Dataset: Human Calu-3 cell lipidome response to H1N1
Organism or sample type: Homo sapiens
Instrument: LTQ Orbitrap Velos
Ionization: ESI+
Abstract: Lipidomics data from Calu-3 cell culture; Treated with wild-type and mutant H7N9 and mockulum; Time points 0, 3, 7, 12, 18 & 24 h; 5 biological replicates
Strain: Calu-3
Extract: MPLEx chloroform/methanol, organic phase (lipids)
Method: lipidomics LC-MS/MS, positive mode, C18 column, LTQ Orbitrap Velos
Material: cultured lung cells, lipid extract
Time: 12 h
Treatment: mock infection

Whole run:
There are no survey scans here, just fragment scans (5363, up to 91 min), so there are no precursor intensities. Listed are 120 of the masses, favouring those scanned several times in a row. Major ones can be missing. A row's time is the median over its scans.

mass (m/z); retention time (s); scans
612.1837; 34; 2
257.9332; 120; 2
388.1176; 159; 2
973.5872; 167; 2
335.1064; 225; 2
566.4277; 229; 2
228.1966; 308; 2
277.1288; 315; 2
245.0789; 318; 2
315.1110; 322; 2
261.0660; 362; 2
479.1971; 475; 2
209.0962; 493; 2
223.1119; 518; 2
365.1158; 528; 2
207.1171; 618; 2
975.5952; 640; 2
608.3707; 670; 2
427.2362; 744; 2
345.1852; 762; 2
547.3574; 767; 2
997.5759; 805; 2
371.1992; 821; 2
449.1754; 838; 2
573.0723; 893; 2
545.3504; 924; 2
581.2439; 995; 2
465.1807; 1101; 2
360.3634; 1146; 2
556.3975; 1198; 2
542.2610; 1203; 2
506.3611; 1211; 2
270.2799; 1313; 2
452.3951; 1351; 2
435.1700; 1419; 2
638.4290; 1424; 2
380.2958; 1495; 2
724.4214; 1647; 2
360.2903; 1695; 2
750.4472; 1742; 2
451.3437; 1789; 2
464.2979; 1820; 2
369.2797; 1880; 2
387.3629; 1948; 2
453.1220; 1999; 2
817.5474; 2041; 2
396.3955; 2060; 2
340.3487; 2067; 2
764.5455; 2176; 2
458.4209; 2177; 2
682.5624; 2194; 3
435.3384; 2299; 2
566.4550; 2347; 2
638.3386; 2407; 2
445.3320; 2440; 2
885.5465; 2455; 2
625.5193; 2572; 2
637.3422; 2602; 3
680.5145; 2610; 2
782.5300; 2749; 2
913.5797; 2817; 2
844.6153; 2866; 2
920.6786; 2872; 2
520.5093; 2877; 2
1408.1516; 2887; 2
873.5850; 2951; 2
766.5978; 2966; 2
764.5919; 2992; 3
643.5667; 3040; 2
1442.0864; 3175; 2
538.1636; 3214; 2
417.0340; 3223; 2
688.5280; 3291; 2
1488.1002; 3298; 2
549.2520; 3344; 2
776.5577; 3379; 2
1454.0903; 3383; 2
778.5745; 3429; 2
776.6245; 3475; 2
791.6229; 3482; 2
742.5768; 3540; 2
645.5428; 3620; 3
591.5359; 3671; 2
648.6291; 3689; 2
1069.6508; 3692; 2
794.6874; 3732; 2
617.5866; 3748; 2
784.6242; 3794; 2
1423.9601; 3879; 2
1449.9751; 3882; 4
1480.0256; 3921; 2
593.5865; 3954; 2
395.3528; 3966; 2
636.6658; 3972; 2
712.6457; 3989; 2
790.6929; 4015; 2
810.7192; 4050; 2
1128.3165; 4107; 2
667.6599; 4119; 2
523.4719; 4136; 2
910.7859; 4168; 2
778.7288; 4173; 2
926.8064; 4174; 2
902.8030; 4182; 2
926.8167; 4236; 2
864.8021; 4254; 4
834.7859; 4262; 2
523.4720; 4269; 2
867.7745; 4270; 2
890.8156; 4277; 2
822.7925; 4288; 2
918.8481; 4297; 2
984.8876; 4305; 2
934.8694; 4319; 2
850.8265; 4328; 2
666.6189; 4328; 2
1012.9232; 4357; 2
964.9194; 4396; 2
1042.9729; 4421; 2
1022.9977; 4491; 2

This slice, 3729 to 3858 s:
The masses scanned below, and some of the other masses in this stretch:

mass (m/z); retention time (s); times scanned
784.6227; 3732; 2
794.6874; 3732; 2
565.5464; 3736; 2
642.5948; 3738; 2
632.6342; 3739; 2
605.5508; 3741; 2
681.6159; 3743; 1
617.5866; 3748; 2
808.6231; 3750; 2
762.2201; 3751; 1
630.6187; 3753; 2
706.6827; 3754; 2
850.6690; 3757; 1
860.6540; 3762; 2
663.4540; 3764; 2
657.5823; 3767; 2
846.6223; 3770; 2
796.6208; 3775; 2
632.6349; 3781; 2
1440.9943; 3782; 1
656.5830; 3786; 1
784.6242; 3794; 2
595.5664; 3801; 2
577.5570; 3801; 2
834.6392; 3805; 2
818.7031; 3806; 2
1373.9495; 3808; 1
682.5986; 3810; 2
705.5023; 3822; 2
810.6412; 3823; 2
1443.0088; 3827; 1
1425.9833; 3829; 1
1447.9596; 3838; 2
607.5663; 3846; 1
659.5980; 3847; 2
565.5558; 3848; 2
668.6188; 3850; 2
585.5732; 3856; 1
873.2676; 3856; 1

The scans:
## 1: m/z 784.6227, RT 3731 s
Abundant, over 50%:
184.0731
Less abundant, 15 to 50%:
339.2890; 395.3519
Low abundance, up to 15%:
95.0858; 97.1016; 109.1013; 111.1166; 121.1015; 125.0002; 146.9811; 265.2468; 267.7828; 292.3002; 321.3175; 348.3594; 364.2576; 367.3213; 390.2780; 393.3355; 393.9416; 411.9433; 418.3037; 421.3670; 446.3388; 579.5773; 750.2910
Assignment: [M+H]+ of PE O-40:3, C45H86NO7P. Confidence 0.96.
Assigned peaks:
- 446.3388: C24H49NO4P+
- 421.3670: C27H49O3+
- 395.3519: C25H47O3+
- 367.3213: C23H43O3+
- 339.2890: C21H39O3+
- 184.0731: C5H15NO4P+

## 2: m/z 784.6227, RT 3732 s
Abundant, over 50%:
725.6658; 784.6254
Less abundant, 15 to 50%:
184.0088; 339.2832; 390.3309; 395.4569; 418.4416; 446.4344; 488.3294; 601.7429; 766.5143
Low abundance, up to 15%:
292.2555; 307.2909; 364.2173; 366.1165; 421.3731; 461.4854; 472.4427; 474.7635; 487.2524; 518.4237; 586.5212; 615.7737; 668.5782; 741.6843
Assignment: Tentative composition C45H87NO7P+.

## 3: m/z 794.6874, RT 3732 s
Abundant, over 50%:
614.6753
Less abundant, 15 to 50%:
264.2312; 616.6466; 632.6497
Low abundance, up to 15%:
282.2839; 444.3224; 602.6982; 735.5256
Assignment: C48H92NO7+; most likely C48H93NO8 as [M+H-H2O]+. No structure assigned. A better scan would help confirm this. Confidence 0.92.
Assigned peaks:
- 264.2312: C17H30NO+

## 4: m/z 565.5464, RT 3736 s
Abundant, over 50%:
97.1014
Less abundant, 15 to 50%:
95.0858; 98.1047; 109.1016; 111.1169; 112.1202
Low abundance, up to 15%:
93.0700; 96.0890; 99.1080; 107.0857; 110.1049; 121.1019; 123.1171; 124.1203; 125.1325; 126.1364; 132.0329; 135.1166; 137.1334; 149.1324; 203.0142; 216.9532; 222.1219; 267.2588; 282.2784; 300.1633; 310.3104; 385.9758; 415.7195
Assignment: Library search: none. Formula: undetermined. By mass alone: 123.1171 C9H15+, 111.1169 C8H15+, 109.1016 C8H13+, 97.1014 C7H13+, 95.0858 C7H11+.

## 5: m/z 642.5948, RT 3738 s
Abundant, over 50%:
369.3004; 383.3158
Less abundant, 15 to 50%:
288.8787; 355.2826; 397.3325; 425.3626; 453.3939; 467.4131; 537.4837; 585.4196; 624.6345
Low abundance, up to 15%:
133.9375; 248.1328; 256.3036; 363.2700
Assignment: Tentative composition C39H78NO5+. The selected precursor is its M+2 isotope peak. Confidence 0.59.

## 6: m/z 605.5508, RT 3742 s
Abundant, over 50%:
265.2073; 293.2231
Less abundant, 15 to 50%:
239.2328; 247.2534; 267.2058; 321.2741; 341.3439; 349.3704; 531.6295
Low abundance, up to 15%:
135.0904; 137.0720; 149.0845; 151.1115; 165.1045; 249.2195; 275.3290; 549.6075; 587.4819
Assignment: Ion formula C39H73O4+; adduct and structure open. A better scan would help confirm this.

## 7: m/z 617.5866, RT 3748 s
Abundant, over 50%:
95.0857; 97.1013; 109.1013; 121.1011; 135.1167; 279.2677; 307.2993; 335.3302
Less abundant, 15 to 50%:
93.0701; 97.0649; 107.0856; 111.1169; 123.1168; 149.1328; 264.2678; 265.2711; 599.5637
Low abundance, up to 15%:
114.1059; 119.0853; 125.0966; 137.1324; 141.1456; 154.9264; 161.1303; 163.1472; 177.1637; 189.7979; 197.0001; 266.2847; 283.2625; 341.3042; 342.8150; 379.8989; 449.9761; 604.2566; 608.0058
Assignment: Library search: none. Ranked ion formulas (unconfirmed): C41H77O3+ 0.73. Top candidate: [M+H]+ of C41H76O3. If C41H77O3+: assigned ions: 341.3042 C21H41O3+, 335.3302 C23H43O+, 307.2993 C21H39O+, 283.2625 C18H35O2+, 279.2677 C19H35O+, 177.1637 C13H21+, 163.1472 C12H19+, 149.1328 C11H17+, 137.1324 C10H17+, 135.1167 C10H15+, 125.0966 C8H13O+, 123.1168 C9H15+, 121.1011 C9H13+, 119.0853 C9H11+, 111.1169 C8H15+, 109.1013 C8H13+, 107.0856 C8H11+, 97.1013 C7H13+, 97.0649 C6H9O+, 95.0857 C7H11+, 93.0701 C7H9+.

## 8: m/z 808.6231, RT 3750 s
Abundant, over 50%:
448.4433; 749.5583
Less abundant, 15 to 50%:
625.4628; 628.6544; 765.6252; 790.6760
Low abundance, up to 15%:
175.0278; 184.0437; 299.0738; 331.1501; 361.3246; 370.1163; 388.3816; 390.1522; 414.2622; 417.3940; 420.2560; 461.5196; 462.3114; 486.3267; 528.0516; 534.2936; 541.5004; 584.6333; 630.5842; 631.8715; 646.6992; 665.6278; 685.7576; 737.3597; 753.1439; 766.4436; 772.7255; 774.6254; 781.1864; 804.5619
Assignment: Tentative composition C47H87NO7P+. A better scan would help confirm this. Much of the strong signal is not assigned to this ion.

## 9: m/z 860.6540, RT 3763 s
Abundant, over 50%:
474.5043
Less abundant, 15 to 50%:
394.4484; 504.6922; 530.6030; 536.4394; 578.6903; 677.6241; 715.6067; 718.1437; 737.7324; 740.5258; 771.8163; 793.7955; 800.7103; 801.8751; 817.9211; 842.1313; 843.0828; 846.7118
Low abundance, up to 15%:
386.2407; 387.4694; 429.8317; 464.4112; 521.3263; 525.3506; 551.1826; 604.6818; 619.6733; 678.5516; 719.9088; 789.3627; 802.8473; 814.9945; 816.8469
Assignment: Tentatively the lipid PE 46:5 (C51H92NO8P, [M+H-H2O]+).

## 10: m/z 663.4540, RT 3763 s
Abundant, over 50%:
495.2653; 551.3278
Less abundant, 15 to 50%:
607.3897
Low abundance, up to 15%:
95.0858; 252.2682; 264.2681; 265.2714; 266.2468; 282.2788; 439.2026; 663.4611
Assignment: Likely Tris(2,4-di-tert-butylphenyl)phosphate, CC(C)(C)c1ccc(OP(=O)(Oc2ccc(C(C)(C)C)cc2C(C)(C)C)Oc2ccc(C(C)(C)C)cc2C(C)(C)C)c(C(C)(C)C)c1 (C42H63O4P, [M+H]+). Confidence 0.80.
Chance of each structure for C42H63O4P [M+H]+:
- Tris(2,4-di-tert-butylphenyl)phosphate, CC(C)(C)c1ccc(OP(=O)(Oc2ccc(C(C)(C)C)cc2C(C)(C)C)Oc2ccc(C(C)(C)C)cc2C(C)(C)C)c(C(C)(C)C)c1 (0.80)
- tris(3,5-ditert-butylphenyl) phosphate, CC(C)(C)c1cc(OP(=O)(Oc2cc(C(C)(C)C)cc(C(C)(C)C)c2)Oc2cc(C(C)(C)C)cc(C(C)(C)C)c2)cc(C(C)(C)C)c1 (0.04)
- not listed (0.16)
Assigned peaks:
- 663.4611: C42H64O4P+ (precursor)
- 607.3897: C38H56O4P+
- 551.3278: C34H48O4P+
- 495.2653: C30H40O4P+
- 439.2026: C26H32O4P+

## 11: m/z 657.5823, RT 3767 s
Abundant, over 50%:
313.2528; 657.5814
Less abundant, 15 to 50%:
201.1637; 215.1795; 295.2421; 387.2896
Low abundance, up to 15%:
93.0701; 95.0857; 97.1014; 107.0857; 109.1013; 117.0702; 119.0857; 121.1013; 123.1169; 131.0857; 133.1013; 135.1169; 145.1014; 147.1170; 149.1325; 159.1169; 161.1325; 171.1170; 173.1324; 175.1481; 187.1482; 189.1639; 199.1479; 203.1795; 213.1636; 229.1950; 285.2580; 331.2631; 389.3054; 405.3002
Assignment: Ion formula C43H77O4+; adduct and structure open. Confidence 1.00. Class: Glycerolipids.
Assigned peaks:
- 657.5814: C43H77O4+ (precursor)
- 405.3002: C25H41O4+
- 389.3054: C25H41O3+
- 387.2896: C25H39O3+
- 331.2631: C22H35O2+
- 313.2528: C22H33O+
- 295.2421: C22H31+
- 285.2580: C21H33+
- 229.1950: C17H25+
- 215.1795: C16H23+
- 213.1636: C16H21+
- 203.1795: C15H23+
- 201.1637: C15H21+
- 199.1479: C15H19+
- 189.1639: C14H21+
- 187.1482: C14H19+
- 175.1481: C13H19+
- 173.1324: C13H17+
- 161.1325: C12H17+
- 159.1169: C12H15+
- 149.1325: C11H17+
- 147.1170: C11H15+
- 145.1014: C11H13+
- 135.1169: C10H15+
- 133.1013: C10H13+
- 131.0857: C10H11+
- 123.1169: C9H15+
- 121.1013: C9H13+
- 119.0857: C9H11+
- 109.1013: C8H13+
- 95.0857: C7H11+

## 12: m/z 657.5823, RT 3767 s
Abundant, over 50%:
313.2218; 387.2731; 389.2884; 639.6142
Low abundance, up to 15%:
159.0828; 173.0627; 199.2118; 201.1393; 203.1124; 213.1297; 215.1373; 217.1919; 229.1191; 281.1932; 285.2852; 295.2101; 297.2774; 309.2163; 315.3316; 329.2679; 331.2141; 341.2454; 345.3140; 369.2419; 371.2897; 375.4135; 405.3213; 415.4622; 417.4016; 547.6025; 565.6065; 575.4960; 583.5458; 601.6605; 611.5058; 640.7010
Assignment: Ion formula C43H77O4+; adduct and structure open. A better scan would help confirm this. Much of the strong signal is not assigned to this ion.

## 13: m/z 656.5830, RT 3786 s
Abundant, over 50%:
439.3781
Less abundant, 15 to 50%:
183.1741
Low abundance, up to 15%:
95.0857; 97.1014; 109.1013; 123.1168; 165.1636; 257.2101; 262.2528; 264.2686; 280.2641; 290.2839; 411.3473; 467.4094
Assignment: [M+NH4]+ of TG 36:0, C39H74O6 (rule-based lipid annotation).
Assigned peaks:
- 439.3781: C27H51O4+
- 411.3473: C25H47O4+
- 262.2528: C18H32N+
- 183.1741: C12H23O+
- 109.1013: C8H13+
- 95.0857: C7H11+

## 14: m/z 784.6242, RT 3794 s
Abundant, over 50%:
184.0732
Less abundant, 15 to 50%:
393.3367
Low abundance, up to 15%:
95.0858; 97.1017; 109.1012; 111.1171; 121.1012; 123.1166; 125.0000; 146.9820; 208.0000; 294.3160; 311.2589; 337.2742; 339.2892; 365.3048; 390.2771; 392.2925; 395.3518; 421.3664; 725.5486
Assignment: Ion formula C45H87NO7P+; adduct and structure open. Confidence 0.97.
Assigned peaks:
- 395.3518: C25H47O3+
- 393.3367: C25H45O3+
- 392.2925: C20H43NO4P+
- 339.2892: C21H39O3+
- 337.2742: C21H37O3+
- 184.0732: C5H15NO4P+

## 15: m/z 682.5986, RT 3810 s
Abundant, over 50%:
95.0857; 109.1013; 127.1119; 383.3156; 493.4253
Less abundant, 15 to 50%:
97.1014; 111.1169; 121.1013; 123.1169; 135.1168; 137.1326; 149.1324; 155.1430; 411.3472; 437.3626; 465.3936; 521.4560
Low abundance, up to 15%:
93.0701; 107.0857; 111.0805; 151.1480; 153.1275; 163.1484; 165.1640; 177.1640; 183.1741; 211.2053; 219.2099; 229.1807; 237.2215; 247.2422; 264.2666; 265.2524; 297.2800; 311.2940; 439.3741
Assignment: Level 3: TG 38:1 | C41H76O6 | [M+NH4]+.
Assigned peaks:
- 521.4560: C33H61O4+
- 493.4253: C31H57O4+
- 465.3936: C29H53O4+
- 437.3626: C27H49O4+
- 411.3472: C25H47O4+
- 383.3156: C23H43O4+
- 311.2940: C20H39O2+
- 297.2800: C19H37O2+
- 265.2524: C18H33O+
- 247.2422: C18H31+
- 237.2215: C16H29O+
- 229.1807: C13H25O3+
- 219.2099: C16H27+
- 211.2053: C14H27O+
- 183.1741: C12H23O+
- 165.1640: C12H21+
- 163.1484: C12H19+
- 155.1430: C10H19O+
- 153.1275: C10H17O+
- 149.1324: C11H17+
- 137.1326: C10H17+
- 135.1168: C10H15+
- 127.1119: C8H15O+
- 123.1169: C9H15+
- 121.1013: C9H13+
- 111.1169: C8H15+
- 111.0805: C7H11O+
- 109.1013: C8H13+
- 107.0857: C8H11+
- 97.1014: C7H13+
- 95.0857: C7H11+
- 93.0701: C7H9+

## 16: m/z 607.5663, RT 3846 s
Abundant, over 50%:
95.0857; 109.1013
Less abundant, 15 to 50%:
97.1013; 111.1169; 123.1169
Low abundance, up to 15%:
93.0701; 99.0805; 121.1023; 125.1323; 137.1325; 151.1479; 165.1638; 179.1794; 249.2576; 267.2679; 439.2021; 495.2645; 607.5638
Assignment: Ion formula C39H75O4+; adduct and structure open. Confidence 1.00.
Assigned peaks:
- 607.5638: C39H75O4+ (precursor)
- 137.1325: C10H17+
- 123.1169: C9H15+
- 111.1169: C8H15+
- 109.1013: C8H13+
- 97.1013: C7H13+
- 95.0857: C7H11+

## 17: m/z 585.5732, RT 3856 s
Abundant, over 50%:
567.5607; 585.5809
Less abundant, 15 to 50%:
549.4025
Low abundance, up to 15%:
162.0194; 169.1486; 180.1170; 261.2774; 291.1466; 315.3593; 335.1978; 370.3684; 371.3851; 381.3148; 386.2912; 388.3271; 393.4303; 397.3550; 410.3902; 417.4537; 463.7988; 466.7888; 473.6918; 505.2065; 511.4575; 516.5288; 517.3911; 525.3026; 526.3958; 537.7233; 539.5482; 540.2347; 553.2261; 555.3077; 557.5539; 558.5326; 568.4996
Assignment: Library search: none. Ranked ion formulas (unconfirmed): C39H73N2O+ 0.41. Losses from the precursor: H2O to 567.5607.

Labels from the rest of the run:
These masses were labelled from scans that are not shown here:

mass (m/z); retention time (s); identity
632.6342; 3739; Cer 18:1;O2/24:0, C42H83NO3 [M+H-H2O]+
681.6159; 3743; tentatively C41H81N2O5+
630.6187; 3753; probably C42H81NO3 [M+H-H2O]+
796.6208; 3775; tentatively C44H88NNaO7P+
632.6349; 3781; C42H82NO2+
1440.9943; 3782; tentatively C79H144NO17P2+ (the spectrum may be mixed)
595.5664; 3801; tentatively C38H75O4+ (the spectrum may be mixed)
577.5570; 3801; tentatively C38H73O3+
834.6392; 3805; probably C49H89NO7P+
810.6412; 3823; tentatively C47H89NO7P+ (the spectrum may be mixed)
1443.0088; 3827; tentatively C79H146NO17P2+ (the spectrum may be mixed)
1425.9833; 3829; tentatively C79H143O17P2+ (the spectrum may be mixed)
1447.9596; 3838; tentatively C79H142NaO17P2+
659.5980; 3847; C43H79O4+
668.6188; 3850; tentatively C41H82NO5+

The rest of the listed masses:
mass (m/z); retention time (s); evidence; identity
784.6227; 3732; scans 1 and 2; PE O-40:3, C45H86NO7P [M+H]+
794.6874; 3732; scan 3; probably C48H93NO8 [M+H-H2O]+
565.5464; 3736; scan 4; no label
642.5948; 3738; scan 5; perhaps an isotope peak of C39H78NO5+
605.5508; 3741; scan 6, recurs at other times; probably C39H73O4+ (perhaps background, or a peak's tail)
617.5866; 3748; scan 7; no label
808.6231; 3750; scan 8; tentatively C47H87NO7P+ (the spectrum may be mixed)
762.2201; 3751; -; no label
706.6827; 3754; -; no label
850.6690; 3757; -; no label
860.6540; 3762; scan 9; tentatively PE 46:5, C51H92NO8P [M+H-H2O]+
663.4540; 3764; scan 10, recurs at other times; likely Tris(2,4-di-tert-butylphenyl)phosphate, C42H63O4P [M+H]+, usually a lab contaminant (perhaps background, or a peak's tail)
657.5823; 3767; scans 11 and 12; C43H77O4+
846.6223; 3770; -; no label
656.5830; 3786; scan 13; TG 36:0, C39H74O6 [M+NH4]+
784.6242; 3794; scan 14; C45H87NO7P+
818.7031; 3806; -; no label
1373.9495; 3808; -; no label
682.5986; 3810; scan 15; TG 38:1, C41H76O6 [M+NH4]+
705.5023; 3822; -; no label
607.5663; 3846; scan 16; C39H75O4+
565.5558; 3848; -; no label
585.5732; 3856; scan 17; no label
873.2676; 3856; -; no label